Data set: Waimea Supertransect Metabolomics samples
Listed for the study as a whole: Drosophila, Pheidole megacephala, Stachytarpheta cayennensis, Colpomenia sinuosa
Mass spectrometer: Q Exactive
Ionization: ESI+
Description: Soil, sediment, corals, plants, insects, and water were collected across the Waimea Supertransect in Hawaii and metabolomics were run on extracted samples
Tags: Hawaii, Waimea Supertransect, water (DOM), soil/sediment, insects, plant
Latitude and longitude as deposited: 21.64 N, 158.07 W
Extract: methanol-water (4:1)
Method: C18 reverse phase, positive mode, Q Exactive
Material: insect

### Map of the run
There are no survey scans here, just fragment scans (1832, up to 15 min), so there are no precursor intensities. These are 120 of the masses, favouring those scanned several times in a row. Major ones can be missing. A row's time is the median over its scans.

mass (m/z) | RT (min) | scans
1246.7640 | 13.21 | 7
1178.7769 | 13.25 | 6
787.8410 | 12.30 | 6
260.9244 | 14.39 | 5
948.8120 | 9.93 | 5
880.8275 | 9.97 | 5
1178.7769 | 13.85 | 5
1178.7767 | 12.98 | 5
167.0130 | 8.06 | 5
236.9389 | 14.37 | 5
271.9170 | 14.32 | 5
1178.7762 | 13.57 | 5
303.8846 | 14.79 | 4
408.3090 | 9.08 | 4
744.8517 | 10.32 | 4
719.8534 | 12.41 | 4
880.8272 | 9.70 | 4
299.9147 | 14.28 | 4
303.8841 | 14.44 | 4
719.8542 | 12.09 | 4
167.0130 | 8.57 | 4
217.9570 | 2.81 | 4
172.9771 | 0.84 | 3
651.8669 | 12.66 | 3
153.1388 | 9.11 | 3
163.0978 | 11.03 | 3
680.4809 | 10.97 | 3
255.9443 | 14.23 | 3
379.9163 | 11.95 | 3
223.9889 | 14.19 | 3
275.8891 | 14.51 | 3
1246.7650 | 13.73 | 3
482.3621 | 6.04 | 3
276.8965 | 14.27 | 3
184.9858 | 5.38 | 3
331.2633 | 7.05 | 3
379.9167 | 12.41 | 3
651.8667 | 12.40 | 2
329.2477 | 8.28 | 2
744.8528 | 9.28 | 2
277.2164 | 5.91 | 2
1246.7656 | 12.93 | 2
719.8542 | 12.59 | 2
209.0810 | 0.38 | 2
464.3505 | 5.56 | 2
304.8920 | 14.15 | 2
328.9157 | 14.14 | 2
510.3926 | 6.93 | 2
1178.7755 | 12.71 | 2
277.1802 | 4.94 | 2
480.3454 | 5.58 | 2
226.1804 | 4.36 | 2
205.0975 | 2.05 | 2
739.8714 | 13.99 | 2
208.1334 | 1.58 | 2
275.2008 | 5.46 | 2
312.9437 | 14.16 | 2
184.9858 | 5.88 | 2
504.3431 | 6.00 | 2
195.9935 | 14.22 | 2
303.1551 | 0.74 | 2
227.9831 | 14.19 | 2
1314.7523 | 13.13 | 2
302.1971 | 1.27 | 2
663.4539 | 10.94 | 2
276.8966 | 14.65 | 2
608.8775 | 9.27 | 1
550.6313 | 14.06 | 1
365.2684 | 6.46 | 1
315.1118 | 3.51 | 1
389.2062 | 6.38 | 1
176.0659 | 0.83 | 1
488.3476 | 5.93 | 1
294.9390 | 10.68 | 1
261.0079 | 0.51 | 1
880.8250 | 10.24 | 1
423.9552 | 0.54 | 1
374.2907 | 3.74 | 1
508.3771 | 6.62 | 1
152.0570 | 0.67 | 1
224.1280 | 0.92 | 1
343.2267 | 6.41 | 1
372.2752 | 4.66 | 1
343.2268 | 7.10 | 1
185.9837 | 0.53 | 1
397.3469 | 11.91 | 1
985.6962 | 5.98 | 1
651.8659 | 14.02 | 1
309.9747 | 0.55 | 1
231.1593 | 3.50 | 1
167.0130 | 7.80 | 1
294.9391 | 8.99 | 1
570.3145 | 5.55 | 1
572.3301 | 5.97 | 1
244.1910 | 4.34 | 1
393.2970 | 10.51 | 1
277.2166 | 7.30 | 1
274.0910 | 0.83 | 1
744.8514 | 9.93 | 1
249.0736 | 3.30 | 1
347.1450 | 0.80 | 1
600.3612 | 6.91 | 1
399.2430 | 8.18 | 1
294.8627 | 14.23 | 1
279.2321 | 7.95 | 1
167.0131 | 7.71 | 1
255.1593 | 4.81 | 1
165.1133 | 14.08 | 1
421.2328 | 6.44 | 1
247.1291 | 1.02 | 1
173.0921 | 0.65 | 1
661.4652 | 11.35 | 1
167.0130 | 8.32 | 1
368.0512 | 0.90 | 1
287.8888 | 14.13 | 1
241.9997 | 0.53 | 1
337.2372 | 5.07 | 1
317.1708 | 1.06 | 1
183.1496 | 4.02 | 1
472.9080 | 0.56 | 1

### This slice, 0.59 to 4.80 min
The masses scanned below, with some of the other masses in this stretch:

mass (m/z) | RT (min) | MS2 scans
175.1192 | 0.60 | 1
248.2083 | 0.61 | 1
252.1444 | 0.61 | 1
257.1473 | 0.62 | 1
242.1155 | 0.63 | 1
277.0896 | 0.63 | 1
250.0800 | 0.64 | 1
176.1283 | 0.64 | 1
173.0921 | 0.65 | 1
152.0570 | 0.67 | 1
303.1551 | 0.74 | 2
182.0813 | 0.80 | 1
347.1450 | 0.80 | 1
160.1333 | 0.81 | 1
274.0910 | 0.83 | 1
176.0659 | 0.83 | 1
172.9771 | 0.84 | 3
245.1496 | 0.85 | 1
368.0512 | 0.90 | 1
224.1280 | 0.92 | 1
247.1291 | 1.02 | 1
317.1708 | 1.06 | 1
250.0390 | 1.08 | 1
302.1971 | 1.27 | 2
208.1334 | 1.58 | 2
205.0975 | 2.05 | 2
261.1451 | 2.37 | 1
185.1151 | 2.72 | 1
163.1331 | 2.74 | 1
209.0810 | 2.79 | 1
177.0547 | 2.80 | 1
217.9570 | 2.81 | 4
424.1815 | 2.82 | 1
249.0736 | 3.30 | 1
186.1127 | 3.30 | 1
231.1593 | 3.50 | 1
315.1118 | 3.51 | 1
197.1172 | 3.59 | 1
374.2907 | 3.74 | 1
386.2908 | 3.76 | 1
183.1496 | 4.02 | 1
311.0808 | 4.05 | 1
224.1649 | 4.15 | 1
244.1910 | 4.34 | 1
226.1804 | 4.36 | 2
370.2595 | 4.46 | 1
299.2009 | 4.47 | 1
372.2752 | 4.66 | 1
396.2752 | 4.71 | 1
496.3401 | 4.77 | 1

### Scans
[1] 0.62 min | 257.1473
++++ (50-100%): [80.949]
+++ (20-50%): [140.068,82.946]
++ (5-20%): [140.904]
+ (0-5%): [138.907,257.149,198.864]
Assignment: Tentative composition C10H22N2NaO4+. Much of the strong signal is not assigned to this ion.

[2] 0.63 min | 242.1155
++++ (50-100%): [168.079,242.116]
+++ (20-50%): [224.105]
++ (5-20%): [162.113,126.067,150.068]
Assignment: Tentative formulas, best first: C8H21NO5P+ 0.82; C10H21KNO3+ 0.09; C13H17NNaO2+ 0.09. The first would be C8H20NO5P as [M+H]+. If C8H21NO5P+: fragments: 224.105 C8H19NO4P+, 168.079 C5H15NO3P+. Precursor loses H2O to 224.105.

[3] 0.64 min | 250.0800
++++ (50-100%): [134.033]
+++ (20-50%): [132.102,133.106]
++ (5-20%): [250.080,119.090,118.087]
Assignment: Ion C9H13N3NaO4+, likely [M+Na]+ of C9H13N3O4; structure open. Confidence 0.71.
Candidates for C9H13N3O4 [M+Na]+, with the chance of each:
- Deoxycytidine, N=c1ccn(C2CC(O)C(CO)O2)c(O)n1, p=14%
- none of these, p=86%
Peak formulas, by exact mass:
- 250.080: C9H13N3NaO4+ (precursor)
- 134.033: C4H5N3NaO+
- 118.087: C5H12NO2+

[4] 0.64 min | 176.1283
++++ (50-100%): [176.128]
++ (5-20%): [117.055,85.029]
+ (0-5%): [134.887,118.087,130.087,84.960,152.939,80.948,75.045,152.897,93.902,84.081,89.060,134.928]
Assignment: The ion is C8H18NO3+. Confidence 1.00.
Candidates for C8H18NO3 [M]+, with the chance of each:
- [(2R)-2-hydroxy-4-methoxy-4-oxobutyl]-trimethylazanium, COC(=O)CC(O)C[N+](C)(C)C, p=10%
- (3-carboxy-2-methoxypropyl)-trimethylazanium, COC(CC(=O)O)C[N+](C)(C)C, p=3%
- none of these, p=87%
Peak formulas, by exact mass:
- 176.128: C8H18NO3+ (precursor)
- 130.087: C6H12NO2+
- 118.087: C5H12NO2+
- 117.055: C5H9O3+
- 85.029: C4H5O2+

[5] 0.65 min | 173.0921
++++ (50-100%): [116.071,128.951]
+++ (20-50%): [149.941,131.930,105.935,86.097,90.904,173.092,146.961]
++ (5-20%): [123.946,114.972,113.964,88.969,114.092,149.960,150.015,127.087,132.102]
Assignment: [M+H]+ of C7H12N2O3; probably Glycyl-L-proline, NCC(=O)N1CCCC1C(=O)O or a near isomer. Much of the strong signal is not assigned to this ion.

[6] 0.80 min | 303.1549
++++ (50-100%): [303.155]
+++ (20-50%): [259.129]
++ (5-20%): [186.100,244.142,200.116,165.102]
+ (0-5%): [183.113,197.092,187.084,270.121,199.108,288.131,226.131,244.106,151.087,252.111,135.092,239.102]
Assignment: Ion C13H23N2O6+, likely [M+H]+ of C13H22N2O6; structure open. Confidence 1.00.
Candidates for C13H22N2O6 [M+H]+, with the chance of each:
- CN=C1CC(O)(CO)CC(NC(C(=O)O)C(C)O)=C1OC, p=39%
- COC1=C(NCC(C)O)CC(O)(CO)CC1=NCC(=O)O, p=14%
- Palythinol, COC1=C(NC(C)CO)CC(O)(CO)CC1=NCC(=O)O, p=10%
- none of these, p=37%
Peak formulas, by exact mass:
- 303.155: C13H23N2O6+ (precursor)
- 259.129: C11H19N2O5+
- 199.108: C9H15N2O3+
- 197.092: C9H13N2O3+
- 183.113: C9H15N2O2+
- 165.102: C9H13N2O+
- 151.087: C8H11N2O+

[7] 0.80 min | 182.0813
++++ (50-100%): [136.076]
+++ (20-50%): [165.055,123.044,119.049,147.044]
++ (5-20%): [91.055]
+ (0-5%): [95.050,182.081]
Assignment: Neutral formula C9H11NO3 ([M+H]+); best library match Tyrosine, SMILES NC(Cc1ccc(O)cc1)C(=O)O. Belongs to Organic acids and derivatives > Carboxylic acids and derivatives.
Peak formulas, by exact mass:
- 182.081: C9H12NO3+ (precursor)
- 165.055: C9H9O3+
- 147.044: C9H7O2+
- 136.076: C8H10NO+
- 123.044: C7H7O2+
- 119.049: C8H7O+
- 95.050: C6H7O+
- 91.055: C7H7+

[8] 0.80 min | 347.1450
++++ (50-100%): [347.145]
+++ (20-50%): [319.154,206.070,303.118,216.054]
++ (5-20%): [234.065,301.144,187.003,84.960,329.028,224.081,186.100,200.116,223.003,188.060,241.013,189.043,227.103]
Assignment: Reads as calcium adduct ion (CaC8H27N4O8+). Confidence 0.51.

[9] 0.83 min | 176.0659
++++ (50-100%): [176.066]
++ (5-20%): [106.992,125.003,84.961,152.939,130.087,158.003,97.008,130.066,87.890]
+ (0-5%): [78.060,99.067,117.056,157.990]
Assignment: No annotation.

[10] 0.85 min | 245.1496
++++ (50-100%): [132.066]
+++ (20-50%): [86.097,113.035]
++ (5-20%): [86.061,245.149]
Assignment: Tentatively CC(C)CC(N)C(=O)N1CC(O)CC1C(=O)O or a related isomer (C11H20N2O4, [M+H]+). Confidence 0.70. Likely class: Carboxylic acids and derivatives.
Peak formulas, by exact mass:
- 245.149: C11H21N2O4+ (precursor)
- 132.066: C5H10NO3+
- 113.035: C4H5N2O2+
- 86.097: C5H12N+
- 86.061: C4H8NO+

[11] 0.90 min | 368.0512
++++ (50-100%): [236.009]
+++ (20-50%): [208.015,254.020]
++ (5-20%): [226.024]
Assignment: Tentative formulas, best first: C10H20KNO9P+ 0.58. The first would be C10H20NO9P as [M+K]+. If C10H20KNO9P+: assigned product ions: 254.020 C5H14KNO6P+, 236.009 C5H12KNO5P+, 226.024 C4H14KNO5P+, 208.015 C4H12KNO4P+. Precursor loses C5H8O4 to 236.009.

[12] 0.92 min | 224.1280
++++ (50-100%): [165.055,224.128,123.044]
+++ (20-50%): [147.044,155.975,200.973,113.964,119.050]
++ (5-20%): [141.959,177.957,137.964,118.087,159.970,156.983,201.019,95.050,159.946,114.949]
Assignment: Tentative composition C12H18NO3+. Confidence 0.87.
Peak formulas, by exact mass:
- 224.128: C12H18NO3+ (precursor)
- 165.055: C9H9O3+
- 147.044: C9H7O2+
- 123.044: C7H7O2+
- 119.050: C8H7O+
- 118.087: C5H12NO2+
- 95.050: C6H7O+

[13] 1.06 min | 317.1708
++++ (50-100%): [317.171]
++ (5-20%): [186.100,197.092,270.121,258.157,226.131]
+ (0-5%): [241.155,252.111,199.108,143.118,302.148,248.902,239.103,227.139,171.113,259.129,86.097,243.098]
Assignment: Ion C14H25N2O6+, likely [M+H]+ of C14H24N2O6; structure open. Confidence 0.98. Likely class: Carboxylic acids and derivatives.
Peak formulas, by exact mass:
- 317.171: C14H25N2O6+ (precursor)
- 302.148: C13H22N2O6+•
- 270.121: C12H18N2O5+•
- 259.129: C11H19N2O5+
- 252.111: C12H16N2O4+•
- 243.098: C10H15N2O5+
- 241.155: C12H21N2O3+
- 239.103: C11H15N2O4+
- 227.139: C11H19N2O3+
- 199.108: C9H15N2O3+
- 197.092: C9H13N2O3+
- 171.113: C8H15N2O2+
- 143.118: C7H15N2O+
- 86.097: C5H12N+

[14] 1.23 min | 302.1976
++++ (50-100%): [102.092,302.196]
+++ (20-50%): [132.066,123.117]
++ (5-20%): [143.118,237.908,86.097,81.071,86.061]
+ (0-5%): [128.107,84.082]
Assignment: [M+H]+ of C15H27NO5; best candidate, uncertain: CC1(C)CC(OC(=O)CCC(=O)O)CC(C)(C)N1CCO. This scan alone may not settle the call. Confidence 0.50.
Candidates for C15H27NO5 [M+H]+, with the chance of each:
- CC1(C)CC(OC(=O)CCC(=O)O)CC(C)(C)N1CCO, p=50%
- CC1(C)CC(O)CC(C)(C)N1CCOC(=O)CCC(=O)O, p=4%
- CCON1C(C)(C)CC(OC(=O)CCC(=O)O)CC1(C)C, p=3%
- CC(O)N1C(C)(C)CC(OC(=O)CCC(=O)O)CC1(C)C, p=3%
- none of these, p=40%
Peak formulas, by exact mass:
- 302.196: C15H28NO5+ (precursor)
- 132.066: C5H10NO3+
- 123.117: C9H15+
- 102.092: C5H12NO+
- 86.097: C5H12N+
- 86.061: C4H8NO+
- 81.071: C6H9+

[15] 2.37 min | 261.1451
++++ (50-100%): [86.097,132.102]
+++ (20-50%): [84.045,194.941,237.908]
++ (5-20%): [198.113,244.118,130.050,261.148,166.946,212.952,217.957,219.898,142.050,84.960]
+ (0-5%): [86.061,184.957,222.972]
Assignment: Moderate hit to gamma-Glutamylleucine, CC(C)CC(N=C(O)CCC(N)C(=O)O)C(=O)O; C11H20N2O5 as [M+H]+. The formula is firmer than the structure.
Peak formulas, by exact mass:
- 261.148: C11H21N2O5+ (precursor)
- 244.118: C11H18NO5+
- 198.113: C10H16NO3+
- 142.050: C6H8NO3+
- 132.102: C6H14NO2+
- 130.050: C5H8NO3+
- 86.097: C5H12N+
- 86.061: C4H8NO+
- 84.045: C4H6NO+

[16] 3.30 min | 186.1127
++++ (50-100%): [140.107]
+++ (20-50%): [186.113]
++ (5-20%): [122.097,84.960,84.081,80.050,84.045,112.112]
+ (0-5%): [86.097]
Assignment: Ion C9H16NO3+, likely [M+H]+ of C9H15NO3; structure open. Confidence 0.91. Likely class: Carboxylic acids and derivatives.
Peak formulas, by exact mass:
- 186.113: C9H16NO3+ (precursor)
- 140.107: C8H14NO+
- 122.097: C8H12N+
- 112.112: C7H14N+
- 86.097: C5H12N+
- 84.081: C5H10N+
- 84.045: C4H6NO+
- 80.050: C5H6N+

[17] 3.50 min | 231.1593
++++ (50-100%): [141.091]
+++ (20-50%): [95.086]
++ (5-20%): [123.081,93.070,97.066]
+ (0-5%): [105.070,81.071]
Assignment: Ion C12H23O4+, likely [M+H]+ of C12H22O4; structure open. Confidence 0.98.
Peak formulas, by exact mass:
- 141.091: C8H13O2+
- 123.081: C8H11O+
- 105.070: C8H9+
- 97.066: C6H9O+
- 95.086: C7H11+
- 93.070: C7H9+

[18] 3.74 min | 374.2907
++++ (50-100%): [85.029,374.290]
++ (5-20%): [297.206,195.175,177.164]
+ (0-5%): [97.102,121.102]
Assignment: acylcarnitine; CAR 13:0;O; C20H39NO5; [M+H]+.
Peak formulas, by exact mass:
- 374.290: C20H40NO5+ (precursor)
- 297.206: C17H29O4+
- 195.175: C13H23O+
- 177.164: C13H21+
- 97.102: C7H13+
- 85.029: C4H5O2+

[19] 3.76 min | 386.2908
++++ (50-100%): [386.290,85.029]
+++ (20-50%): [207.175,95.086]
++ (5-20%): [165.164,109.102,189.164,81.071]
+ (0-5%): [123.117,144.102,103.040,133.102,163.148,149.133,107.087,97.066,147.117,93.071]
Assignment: CAR 14:1;O, C21H39NO5, [M+H]+; acylcarnitine by its class-specific fragments. The places of the oxygens and of any double bond are not determined.
Peak formulas, by exact mass:
- 386.290: C21H40NO5+ (precursor)
- 207.175: C14H23O+
- 189.164: C14H21+
- 165.164: C12H21+
- 163.148: C12H19+
- 149.133: C11H17+
- 147.117: C11H15+
- 144.102: C7H14NO2+
- 133.102: C10H13+
- 123.117: C9H15+
- 109.102: C8H13+
- 107.087: C8H11+
- 103.040: C4H7O3+
- 97.066: C6H9O+
- 95.086: C7H11+
- 93.071: C7H9+
- 85.029: C4H5O2+
- 81.071: C6H9+

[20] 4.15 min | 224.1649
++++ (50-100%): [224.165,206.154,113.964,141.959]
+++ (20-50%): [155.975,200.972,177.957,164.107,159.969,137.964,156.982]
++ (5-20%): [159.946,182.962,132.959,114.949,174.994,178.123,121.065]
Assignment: Ion C13H22NO2+, likely [M+H]+ of C13H21NO2; structure open. Much of the strong signal is not assigned to this ion.

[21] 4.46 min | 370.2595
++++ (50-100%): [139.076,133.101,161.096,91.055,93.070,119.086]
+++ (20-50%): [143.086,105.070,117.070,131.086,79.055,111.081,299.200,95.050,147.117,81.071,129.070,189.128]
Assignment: The ion is C20H36NO5+. Confidence 1.00.
Peak formulas, by exact mass:
- 189.128: C13H17O+
- 161.096: C11H13O+
- 147.117: C11H15+
- 143.086: C11H11+
- 139.076: C8H11O2+
- 133.101: C10H13+
- 131.086: C10H11+
- 129.070: C10H9+
- 119.086: C9H11+
- 117.070: C9H9+
- 111.081: C7H11O+
- 105.070: C8H9+
- 95.050: C6H7O+
- 93.070: C7H9+
- 91.055: C7H7+
- 81.071: C6H9+
- 79.055: C6H7+

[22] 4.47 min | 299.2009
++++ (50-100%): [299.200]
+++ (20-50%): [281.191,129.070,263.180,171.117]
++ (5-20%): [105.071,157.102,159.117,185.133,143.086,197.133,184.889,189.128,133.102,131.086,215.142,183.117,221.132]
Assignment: The ion is C20H27O2+. Confidence 1.00.
Peak formulas, by exact mass:
- 299.200: C20H27O2+ (precursor)
- 281.191: C20H25O+
- 263.180: C20H23+
- 221.132: C17H17+
- 197.133: C15H17+
- 189.128: C13H17O+
- 185.133: C14H17+
- 183.117: C14H15+
- 171.117: C13H15+
- 159.117: C12H15+
- 157.102: C12H13+
- 143.086: C11H11+
- 133.102: C10H13+
- 131.086: C10H11+
- 129.070: C10H9+
- 105.071: C8H9+

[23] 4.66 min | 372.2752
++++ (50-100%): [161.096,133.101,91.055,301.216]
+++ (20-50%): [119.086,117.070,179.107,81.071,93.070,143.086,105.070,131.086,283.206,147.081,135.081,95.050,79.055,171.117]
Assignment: Ion C20H38NO5+, likely [M+NH4]+ of C20H34O5; structure open. Confidence 0.95.
Peak formulas, by exact mass:
- 301.216: C20H29O2+
- 283.206: C20H27O+
- 179.107: C11H15O2+
- 171.117: C13H15+
- 161.096: C11H13O+
- 147.081: C10H11O+
- 143.086: C11H11+
- 135.081: C9H11O+
- 133.101: C10H13+
- 131.086: C10H11+
- 119.086: C9H11+
- 117.070: C9H9+
- 105.070: C8H9+
- 95.050: C6H7O+
- 93.070: C7H9+
- 91.055: C7H7+
- 81.071: C6H9+
- 79.055: C6H7+

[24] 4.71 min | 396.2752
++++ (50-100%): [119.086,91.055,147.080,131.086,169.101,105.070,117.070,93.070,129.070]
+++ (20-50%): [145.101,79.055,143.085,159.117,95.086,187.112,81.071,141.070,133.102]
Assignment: Ion C22H38NO5+, likely [M+NH4]+ of C22H34O5; structure open. Confidence 0.88.
Peak formulas, by exact mass:
- 187.112: C13H15O+
- 169.101: C13H13+
- 159.117: C12H15+
- 147.080: C10H11O+
- 145.101: C11H13+
- 143.085: C11H11+
- 141.070: C11H9+
- 133.102: C10H13+
- 131.086: C10H11+
- 129.070: C10H9+
- 119.086: C9H11+
- 117.070: C9H9+
- 105.070: C8H9+
- 95.086: C7H11+
- 93.070: C7H9+
- 91.055: C7H7+
- 81.071: C6H9+
- 79.055: C6H7+

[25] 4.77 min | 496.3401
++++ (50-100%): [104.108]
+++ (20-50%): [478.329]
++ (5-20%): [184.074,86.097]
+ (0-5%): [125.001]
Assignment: The ion is C24H51NO7P+. Confidence 1.00. Likely class: Glycerophospholipids.
Peak formulas, by exact mass:
- 478.329: C24H49NO6P+
- 184.074: C5H15NO4P+
- 125.001: C2H6O4P+
- 104.108: C5H14NO+
- 86.097: C5H12N+

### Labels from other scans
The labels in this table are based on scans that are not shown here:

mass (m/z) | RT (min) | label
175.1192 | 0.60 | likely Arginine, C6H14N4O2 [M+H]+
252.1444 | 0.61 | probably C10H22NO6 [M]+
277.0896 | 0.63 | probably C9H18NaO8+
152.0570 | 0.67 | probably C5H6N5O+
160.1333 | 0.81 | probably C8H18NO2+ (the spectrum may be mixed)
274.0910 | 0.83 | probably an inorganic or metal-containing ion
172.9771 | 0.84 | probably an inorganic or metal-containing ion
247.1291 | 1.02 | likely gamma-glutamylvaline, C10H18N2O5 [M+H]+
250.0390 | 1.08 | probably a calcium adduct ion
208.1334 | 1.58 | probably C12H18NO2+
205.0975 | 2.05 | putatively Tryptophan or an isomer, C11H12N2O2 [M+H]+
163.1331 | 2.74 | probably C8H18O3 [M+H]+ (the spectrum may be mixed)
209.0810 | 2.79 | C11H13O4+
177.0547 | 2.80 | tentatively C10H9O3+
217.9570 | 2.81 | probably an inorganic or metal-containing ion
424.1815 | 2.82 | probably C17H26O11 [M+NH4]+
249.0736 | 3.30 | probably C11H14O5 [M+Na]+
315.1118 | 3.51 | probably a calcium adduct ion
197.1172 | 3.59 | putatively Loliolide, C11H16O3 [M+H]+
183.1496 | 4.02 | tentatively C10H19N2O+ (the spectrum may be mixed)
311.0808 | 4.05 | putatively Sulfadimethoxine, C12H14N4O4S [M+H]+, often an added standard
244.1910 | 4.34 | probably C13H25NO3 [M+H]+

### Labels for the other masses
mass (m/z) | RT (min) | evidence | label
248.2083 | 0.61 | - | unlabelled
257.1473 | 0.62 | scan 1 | tentatively C10H22N2NaO4+ (the spectrum may be mixed)
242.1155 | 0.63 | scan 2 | unlabelled
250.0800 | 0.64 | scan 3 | probably C9H13N3O4 [M+Na]+
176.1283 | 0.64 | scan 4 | C8H18NO3+
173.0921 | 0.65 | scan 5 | likely Glycyl-L-proline or an isomer, C7H12N2O3 [M+H]+ (the spectrum may be mixed)
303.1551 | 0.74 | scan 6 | probably C13H22N2O6 [M+H]+
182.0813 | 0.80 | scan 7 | putatively Tyrosine, C9H11NO3 [M+H]+
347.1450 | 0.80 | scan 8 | probably a calcium adduct ion
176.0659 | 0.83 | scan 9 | unlabelled
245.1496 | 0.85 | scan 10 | tentatively CC(C)CC(N)C(=O)N1CC(O)CC1C(=O)O or an isomer, C11H20N2O4 [M+H]+
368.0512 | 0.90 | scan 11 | unlabelled
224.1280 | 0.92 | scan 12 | tentatively C12H18NO3+
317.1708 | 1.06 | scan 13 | probably C14H24N2O6 [M+H]+
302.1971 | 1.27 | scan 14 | tentatively CC1(C)CC(OC(=O)CCC(=O)O)CC(C)(C)N1CCO, C15H27NO5 [M+H]+, usually a lab contaminant
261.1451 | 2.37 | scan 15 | tentatively gamma-Glutamylleucine or an isomer, C11H20N2O5 [M+H]+
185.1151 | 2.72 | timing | probably [M+Na]+ of the molecule that gives 163.1331 (C8H18O3)
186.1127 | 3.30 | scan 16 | probably C9H15NO3 [M+H]+
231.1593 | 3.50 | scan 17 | probably C12H22O4 [M+H]+
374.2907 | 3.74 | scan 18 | CAR 13:0;O, C20H39NO5 [M+H]+
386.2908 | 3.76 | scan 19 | CAR 14:1;O, C21H39NO5 [M+H]+
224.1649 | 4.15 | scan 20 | probably C13H21NO2 [M+H]+ (the spectrum may be mixed)
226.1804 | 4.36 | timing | probably [M+H-H2O]+ of the molecule that gives 244.1910 (C13H25NO3)
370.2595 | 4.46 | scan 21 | C20H36NO5+
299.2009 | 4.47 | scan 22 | C20H27O2+
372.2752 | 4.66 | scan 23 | probably C20H34O5 [M+NH4]+
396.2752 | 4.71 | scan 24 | probably C22H34O5 [M+NH4]+
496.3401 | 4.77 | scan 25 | C24H51NO7P+

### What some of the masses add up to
- At 2.74 min, 2 masses probably come from one molecule, C8H18O3: 163.1331 [M+H]+ and 185.1151 [M+Na]+.
- At 4.34 min, 2 masses probably come from one molecule, C13H25NO3: 244.1910 [M+H]+ and 226.1804 [M+H-H2O]+.